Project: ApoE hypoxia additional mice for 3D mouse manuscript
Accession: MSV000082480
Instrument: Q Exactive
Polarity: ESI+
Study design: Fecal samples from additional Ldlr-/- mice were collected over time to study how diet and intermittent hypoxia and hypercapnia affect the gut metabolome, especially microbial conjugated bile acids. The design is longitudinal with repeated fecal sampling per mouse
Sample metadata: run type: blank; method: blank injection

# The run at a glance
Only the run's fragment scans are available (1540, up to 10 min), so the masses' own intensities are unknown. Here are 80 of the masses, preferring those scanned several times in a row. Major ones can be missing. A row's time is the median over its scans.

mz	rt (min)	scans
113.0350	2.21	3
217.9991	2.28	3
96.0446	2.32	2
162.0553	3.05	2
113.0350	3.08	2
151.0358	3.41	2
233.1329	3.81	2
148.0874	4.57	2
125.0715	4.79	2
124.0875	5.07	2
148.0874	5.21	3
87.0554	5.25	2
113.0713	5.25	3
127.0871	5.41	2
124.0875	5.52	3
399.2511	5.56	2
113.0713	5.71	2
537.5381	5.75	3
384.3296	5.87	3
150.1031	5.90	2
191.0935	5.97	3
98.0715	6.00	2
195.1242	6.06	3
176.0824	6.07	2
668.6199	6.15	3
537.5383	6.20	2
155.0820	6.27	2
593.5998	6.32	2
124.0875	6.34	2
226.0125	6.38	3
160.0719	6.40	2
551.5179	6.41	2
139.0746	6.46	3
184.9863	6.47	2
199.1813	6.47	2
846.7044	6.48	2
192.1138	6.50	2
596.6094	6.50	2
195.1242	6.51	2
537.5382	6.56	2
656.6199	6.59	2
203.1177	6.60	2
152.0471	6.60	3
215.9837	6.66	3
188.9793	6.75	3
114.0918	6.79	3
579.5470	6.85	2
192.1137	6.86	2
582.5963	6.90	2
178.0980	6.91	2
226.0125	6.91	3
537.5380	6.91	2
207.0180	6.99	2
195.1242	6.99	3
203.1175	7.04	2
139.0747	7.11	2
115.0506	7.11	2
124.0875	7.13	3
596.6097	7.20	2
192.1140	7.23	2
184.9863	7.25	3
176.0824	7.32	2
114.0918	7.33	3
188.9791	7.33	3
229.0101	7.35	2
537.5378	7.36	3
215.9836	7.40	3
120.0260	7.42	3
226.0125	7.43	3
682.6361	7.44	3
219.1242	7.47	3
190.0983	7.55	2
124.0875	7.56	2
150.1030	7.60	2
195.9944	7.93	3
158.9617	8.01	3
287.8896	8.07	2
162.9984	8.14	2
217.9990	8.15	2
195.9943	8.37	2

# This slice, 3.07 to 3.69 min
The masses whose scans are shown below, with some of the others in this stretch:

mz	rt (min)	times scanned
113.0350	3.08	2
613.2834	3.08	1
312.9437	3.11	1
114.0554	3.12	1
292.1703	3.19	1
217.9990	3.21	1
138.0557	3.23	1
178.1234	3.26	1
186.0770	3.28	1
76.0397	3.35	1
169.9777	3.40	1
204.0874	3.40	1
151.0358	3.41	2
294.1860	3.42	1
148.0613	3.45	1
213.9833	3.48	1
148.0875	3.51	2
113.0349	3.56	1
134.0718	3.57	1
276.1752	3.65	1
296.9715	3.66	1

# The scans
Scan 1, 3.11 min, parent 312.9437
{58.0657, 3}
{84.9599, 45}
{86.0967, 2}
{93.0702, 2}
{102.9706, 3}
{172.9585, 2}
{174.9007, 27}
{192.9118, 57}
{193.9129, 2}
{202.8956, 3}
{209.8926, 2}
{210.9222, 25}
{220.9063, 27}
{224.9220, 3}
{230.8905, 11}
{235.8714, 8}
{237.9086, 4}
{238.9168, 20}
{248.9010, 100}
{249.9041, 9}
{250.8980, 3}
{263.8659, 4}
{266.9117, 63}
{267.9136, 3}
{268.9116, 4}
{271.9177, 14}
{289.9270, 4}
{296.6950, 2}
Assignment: Likely inorganic or metal-containing ion.

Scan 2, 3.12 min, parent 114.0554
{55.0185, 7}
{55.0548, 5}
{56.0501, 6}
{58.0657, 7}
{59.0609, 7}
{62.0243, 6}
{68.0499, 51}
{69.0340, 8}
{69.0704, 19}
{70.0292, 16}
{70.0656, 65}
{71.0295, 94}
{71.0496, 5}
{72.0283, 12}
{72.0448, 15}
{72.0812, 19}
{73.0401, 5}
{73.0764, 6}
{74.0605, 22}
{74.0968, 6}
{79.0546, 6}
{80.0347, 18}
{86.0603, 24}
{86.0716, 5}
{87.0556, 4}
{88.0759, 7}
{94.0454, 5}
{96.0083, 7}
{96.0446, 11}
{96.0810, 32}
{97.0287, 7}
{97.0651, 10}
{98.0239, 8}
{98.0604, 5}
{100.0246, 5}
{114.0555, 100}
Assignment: Ion formula probably C5H8NO2+. This spectrum alone may not be enough to confirm it.
Fragment ions:
55.0185 C3H3O+
55.0548 C4H7+
56.0501 C3H6N+
58.0657 C3H8N+
62.0243 CH4NO2+
68.0499 C4H6N+
69.0340 C4H5O+
70.0292 C3H4NO+
70.0656 C4H8N+
71.0496 C4H7O+
72.0448 C3H6NO+
86.0603 C4H8NO+
96.0446 C5H6NO+
97.0287 C5H5O2+
98.0239 C4H4NO2+
114.0555 C5H8NO2+ precursor

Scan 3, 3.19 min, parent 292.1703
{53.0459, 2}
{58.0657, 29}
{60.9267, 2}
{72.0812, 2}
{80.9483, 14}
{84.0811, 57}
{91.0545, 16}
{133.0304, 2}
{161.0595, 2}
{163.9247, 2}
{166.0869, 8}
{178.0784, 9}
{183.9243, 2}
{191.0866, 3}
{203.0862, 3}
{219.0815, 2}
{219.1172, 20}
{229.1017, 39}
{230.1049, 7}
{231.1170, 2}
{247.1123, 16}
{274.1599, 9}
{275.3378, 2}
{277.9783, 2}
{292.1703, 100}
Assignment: Ion C20H22NO+, likely [M+H]+ of C20H21NO; structure open. Class: Dibenzocycloheptenes.
Fragment ions:
58.0657 C3H8N+
84.0811 C5H10N+
91.0545 C7H7+
178.0784 C14H10+•
191.0866 C15H11+
203.0862 C16H11+
219.0815 C16H11O+
219.1172 C17H15+
229.1017 C18H13+
247.1123 C18H15O+
274.1599 C20H20N+
292.1703 C20H22NO+ precursor
Possible structures for C20H21NO [M+H]+ (probability):
CN(C)CCC=C1c2ccccc2C2OC2c2ccccc21: 0.24
CN(C)CCC=C1c2ccccc2CC(=O)c2ccccc21 (in silico): 0.14
something else: 0.62

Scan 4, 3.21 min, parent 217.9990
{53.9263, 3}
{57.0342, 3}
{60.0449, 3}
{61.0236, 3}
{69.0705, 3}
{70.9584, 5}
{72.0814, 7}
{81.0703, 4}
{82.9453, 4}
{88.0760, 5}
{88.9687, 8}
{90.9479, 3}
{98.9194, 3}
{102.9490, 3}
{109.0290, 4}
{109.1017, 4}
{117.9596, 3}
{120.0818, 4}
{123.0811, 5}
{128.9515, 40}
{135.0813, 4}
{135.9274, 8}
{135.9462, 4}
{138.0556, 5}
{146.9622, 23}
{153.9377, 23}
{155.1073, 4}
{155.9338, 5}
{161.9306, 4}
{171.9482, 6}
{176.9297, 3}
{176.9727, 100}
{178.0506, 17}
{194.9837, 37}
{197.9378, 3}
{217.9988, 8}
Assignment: Likely inorganic or metal-containing ion.

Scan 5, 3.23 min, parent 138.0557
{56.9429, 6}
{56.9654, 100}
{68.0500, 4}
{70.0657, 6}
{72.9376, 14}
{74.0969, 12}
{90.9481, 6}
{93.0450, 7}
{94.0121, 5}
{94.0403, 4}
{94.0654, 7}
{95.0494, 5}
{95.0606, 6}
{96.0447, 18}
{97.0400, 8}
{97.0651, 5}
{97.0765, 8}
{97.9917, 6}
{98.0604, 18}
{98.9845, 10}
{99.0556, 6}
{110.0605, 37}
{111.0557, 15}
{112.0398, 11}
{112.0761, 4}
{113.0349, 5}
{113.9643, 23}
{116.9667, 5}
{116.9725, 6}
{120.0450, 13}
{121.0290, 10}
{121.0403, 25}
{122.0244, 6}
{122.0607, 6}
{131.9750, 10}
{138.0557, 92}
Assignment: Ion formula probably C7H8NO2+.

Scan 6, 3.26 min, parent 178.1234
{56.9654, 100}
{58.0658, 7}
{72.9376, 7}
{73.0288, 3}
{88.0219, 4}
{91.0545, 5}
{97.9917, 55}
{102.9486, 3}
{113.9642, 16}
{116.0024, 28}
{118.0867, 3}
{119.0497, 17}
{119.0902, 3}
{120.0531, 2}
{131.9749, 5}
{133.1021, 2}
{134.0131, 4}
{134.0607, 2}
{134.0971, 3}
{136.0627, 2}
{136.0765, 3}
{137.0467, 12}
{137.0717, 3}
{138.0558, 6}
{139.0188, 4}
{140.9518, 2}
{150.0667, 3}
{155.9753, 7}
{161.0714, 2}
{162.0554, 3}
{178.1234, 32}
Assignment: Ion formula probably C11H16NO+. This spectrum alone may not be enough to confirm it. Much of the strong signal is not assigned to this ion.

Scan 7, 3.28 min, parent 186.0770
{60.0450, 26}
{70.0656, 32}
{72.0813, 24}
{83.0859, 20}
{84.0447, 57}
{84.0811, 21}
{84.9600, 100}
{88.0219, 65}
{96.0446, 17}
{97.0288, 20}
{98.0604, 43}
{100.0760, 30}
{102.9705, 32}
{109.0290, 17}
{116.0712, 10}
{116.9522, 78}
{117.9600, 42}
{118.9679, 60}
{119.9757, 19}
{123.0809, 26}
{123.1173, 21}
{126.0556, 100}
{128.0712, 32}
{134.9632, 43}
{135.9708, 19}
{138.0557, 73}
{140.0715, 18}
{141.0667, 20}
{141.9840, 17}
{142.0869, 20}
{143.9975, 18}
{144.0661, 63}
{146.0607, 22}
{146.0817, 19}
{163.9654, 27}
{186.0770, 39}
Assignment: Ion formula probably C8H12NO4+. This scan alone may not settle the call.
Fragment ions:
60.0450 C2H6NO+
70.0656 C4H8N+
72.0813 C4H10N+
83.0859 C6H11+
84.0447 C4H6NO+
84.0811 C5H10N+
96.0446 C5H6NO+
97.0288 C5H5O2+
98.0604 C5H8NO+
100.0760 C5H10NO+
109.0290 C6H5O2+
116.0712 C5H10NO2+
126.0556 C6H8NO2+
128.0712 C6H10NO2+
138.0557 C7H8NO2+
140.0715 C7H10NO2+
142.0869 C7H12NO2+
144.0661 C6H10NO3+
186.0770 C8H12NO4+ precursor

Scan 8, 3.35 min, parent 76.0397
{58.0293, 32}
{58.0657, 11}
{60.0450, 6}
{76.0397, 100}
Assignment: Ion C2H6NO2+, likely [M+H]+ of C2H5NO2; structure open. Class: Carboxylic acids and derivatives.
Fragment ions:
58.0293 C2H4NO+
76.0397 C2H6NO2+ precursor
Possible structures for C2H5NO2 [M+H]+ (probability):
Glycine, NCC(=O)O: 0.45
something else: 0.55

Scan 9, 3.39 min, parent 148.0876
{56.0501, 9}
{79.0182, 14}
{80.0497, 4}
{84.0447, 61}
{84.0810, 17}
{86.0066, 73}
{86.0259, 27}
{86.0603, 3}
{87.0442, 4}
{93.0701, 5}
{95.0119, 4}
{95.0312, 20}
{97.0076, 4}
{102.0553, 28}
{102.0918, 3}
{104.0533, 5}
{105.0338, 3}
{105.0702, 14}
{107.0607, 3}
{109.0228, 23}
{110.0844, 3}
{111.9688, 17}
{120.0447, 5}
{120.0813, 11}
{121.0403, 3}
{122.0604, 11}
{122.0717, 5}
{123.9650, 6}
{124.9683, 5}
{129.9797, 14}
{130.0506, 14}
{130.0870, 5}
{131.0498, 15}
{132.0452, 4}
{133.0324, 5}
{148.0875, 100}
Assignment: Ion formula probably C8H10N3+. This spectrum alone may not be enough to confirm it. Much of the strong signal is not assigned to this ion.

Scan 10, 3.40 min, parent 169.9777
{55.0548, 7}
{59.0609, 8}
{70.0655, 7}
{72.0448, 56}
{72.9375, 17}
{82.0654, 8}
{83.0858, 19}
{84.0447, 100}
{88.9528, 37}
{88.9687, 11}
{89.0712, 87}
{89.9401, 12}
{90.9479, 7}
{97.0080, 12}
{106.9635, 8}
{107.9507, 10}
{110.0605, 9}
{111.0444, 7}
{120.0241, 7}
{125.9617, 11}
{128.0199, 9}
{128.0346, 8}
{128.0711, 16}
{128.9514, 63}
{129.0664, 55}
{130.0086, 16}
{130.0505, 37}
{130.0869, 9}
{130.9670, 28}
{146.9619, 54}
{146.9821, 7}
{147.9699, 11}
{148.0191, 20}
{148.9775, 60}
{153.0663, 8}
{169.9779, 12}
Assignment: Likely iron adduct ion: FeC4H6N2O2+.

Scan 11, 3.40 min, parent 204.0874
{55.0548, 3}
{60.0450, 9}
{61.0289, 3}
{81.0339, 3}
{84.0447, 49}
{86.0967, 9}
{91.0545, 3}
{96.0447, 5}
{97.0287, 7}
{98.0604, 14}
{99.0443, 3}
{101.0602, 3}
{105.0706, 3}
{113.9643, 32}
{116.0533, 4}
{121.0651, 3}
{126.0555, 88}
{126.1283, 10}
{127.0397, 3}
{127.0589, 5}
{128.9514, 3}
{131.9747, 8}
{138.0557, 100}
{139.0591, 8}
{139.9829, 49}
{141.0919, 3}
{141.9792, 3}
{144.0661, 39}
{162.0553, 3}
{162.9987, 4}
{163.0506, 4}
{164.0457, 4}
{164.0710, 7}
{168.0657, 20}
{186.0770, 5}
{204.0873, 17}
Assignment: Likely N-acetylglucosamine, CC(=O)NC1C(O)OC(CO)C(O)C1O or a close isomer (C8H15NO6, [M+H-H2O]+). Class: Organooxygen compounds.
Fragment ions:
60.0450 C2H6NO+
84.0447 C4H6NO+
86.0967 C5H12N+
96.0447 C5H6NO+
97.0287 C5H5O2+
98.0604 C5H8NO+
126.0555 C6H8NO2+
138.0557 C7H8NO2+
144.0661 C6H10NO3+
168.0657 C8H10NO3+
186.0770 C8H12NO4+
204.0873 C8H14NO5+ precursor
Possible structures for C8H15NO6 [M+H-H2O]+ (probability):
N-acetylglucosamine, CC(=O)NC1C(O)OC(CO)C(O)C1O: 0.33
N-Acetyl-D-Mannosamine, CC(=O)NC(C=O)C(O)C(O)C(O)CO: 0.05
something else: 0.62

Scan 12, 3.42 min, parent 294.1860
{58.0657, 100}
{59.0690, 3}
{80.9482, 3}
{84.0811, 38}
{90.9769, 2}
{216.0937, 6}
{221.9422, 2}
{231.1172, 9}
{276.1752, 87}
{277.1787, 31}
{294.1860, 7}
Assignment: [M+H]+ of C20H23NO; best candidate, uncertain: E-10-Hydroxyamitriptyline, CN(C)CCC=C1c2ccccc2CC(O)c2ccccc21. Class: Dibenzocycloheptenes.
Fragment ions:
58.0657 C3H8N+
84.0811 C5H10N+
231.1172 C18H15+
276.1752 C20H22N+
294.1860 C20H24NO+ precursor
Possible structures for C20H23NO [M+H]+ (probability):
E-10-Hydroxyamitriptyline, CN(C)CCC=C1c2ccccc2CC(O)c2ccccc21: 0.69
CN(C)CCCC1(O)c2ccccc2C=Cc2ccccc21: 0.07
something else: 0.24

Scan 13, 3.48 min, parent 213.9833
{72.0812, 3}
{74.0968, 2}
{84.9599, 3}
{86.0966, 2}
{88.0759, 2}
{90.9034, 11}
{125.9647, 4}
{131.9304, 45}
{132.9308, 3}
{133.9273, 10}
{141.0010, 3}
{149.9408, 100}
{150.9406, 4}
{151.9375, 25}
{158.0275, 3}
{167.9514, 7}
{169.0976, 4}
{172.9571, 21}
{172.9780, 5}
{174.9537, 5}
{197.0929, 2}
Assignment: Likely inorganic or metal-containing ion.

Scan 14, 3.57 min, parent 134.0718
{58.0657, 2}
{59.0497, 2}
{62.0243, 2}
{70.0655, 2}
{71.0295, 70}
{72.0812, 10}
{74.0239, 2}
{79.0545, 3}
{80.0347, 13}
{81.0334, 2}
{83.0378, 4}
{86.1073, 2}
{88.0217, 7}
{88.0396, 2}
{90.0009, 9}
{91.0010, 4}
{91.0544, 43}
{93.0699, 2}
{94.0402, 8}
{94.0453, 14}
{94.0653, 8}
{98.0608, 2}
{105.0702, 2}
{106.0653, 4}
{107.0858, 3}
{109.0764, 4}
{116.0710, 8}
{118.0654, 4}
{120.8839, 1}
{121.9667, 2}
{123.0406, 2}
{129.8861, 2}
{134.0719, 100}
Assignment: Ion formula probably C7H8N3+. This spectrum alone may not be enough to confirm it.

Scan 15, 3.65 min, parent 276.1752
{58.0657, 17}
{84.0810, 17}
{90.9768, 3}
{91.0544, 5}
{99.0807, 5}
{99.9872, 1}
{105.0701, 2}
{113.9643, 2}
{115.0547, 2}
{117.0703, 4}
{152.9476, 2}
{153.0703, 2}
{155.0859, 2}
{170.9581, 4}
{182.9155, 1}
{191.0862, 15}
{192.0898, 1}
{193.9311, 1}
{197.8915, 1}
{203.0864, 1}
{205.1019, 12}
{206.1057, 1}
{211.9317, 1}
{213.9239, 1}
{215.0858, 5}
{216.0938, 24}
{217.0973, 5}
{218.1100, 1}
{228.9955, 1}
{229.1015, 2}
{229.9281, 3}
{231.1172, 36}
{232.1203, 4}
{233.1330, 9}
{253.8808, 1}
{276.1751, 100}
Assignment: Ion C20H22N+, likely [M+H]+ of C20H21N; structure open. Class: Dibenzocycloheptenes.
Fragment ions:
58.0657 C3H8N+
84.0810 C5H10N+
91.0544 C7H7+
105.0701 C8H9+
115.0547 C9H7+
117.0703 C9H9+
153.0703 C12H9+
155.0859 C12H11+
191.0862 C15H11+
205.1019 C16H13+
216.0938 C17H12+•
231.1172 C18H15+
233.1330 C18H17+
276.1751 C20H22N+ precursor
Possible structures for C20H21N [M+H]+ (probability):
cyclobenzaprine, CN(C)CCC=C1c2ccccc2C=Cc2ccccc21: 0.46
CN(C)CCC=C1C=c2ccccc2=Cc2ccccc21: 0.06
something else: 0.48

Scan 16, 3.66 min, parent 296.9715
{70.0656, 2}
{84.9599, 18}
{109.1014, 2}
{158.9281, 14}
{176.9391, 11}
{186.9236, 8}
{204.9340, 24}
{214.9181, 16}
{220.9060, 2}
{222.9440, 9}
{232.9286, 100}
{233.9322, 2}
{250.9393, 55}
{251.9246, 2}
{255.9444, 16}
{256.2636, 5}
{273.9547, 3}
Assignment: Likely inorganic or metal-containing ion.

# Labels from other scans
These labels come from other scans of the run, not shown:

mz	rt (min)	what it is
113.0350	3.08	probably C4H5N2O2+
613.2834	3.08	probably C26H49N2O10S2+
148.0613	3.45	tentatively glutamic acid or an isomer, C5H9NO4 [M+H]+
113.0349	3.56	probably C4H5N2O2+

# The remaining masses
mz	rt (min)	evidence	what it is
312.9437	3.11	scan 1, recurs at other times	probably an inorganic or metal-containing ion (perhaps background, or a peak's tail)
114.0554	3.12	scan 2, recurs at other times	tentatively C5H8NO2+ (perhaps background, or a peak's tail)
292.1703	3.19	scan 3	probably C20H21NO [M+H]+
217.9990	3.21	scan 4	probably an inorganic or metal-containing ion
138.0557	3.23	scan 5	tentatively C7H8NO2+
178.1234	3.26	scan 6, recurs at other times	tentatively C11H16NO+ (the spectrum may be mixed) (perhaps background, or a peak's tail)
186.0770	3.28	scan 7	tentatively C8H12NO4+
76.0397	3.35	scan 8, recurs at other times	probably C2H5NO2 [M+H]+ (perhaps background, or a peak's tail)
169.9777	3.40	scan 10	probably an iron adduct ion
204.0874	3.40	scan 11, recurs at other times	likely N-acetylglucosamine or an isomer, C8H15NO6 [M+H-H2O]+ (perhaps background, or a peak's tail)
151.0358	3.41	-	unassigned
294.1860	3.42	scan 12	tentatively E-10-Hydroxyamitriptyline, C20H23NO [M+H]+
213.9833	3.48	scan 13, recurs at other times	probably an inorganic or metal-containing ion (perhaps background, or a peak's tail)
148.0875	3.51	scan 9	tentatively C8H10N3+ (the spectrum may be mixed)
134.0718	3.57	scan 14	tentatively C7H8N3+
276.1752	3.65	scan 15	probably C20H21N [M+H]+
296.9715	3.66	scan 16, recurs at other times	probably an inorganic or metal-containing ion (perhaps background, or a peak's tail)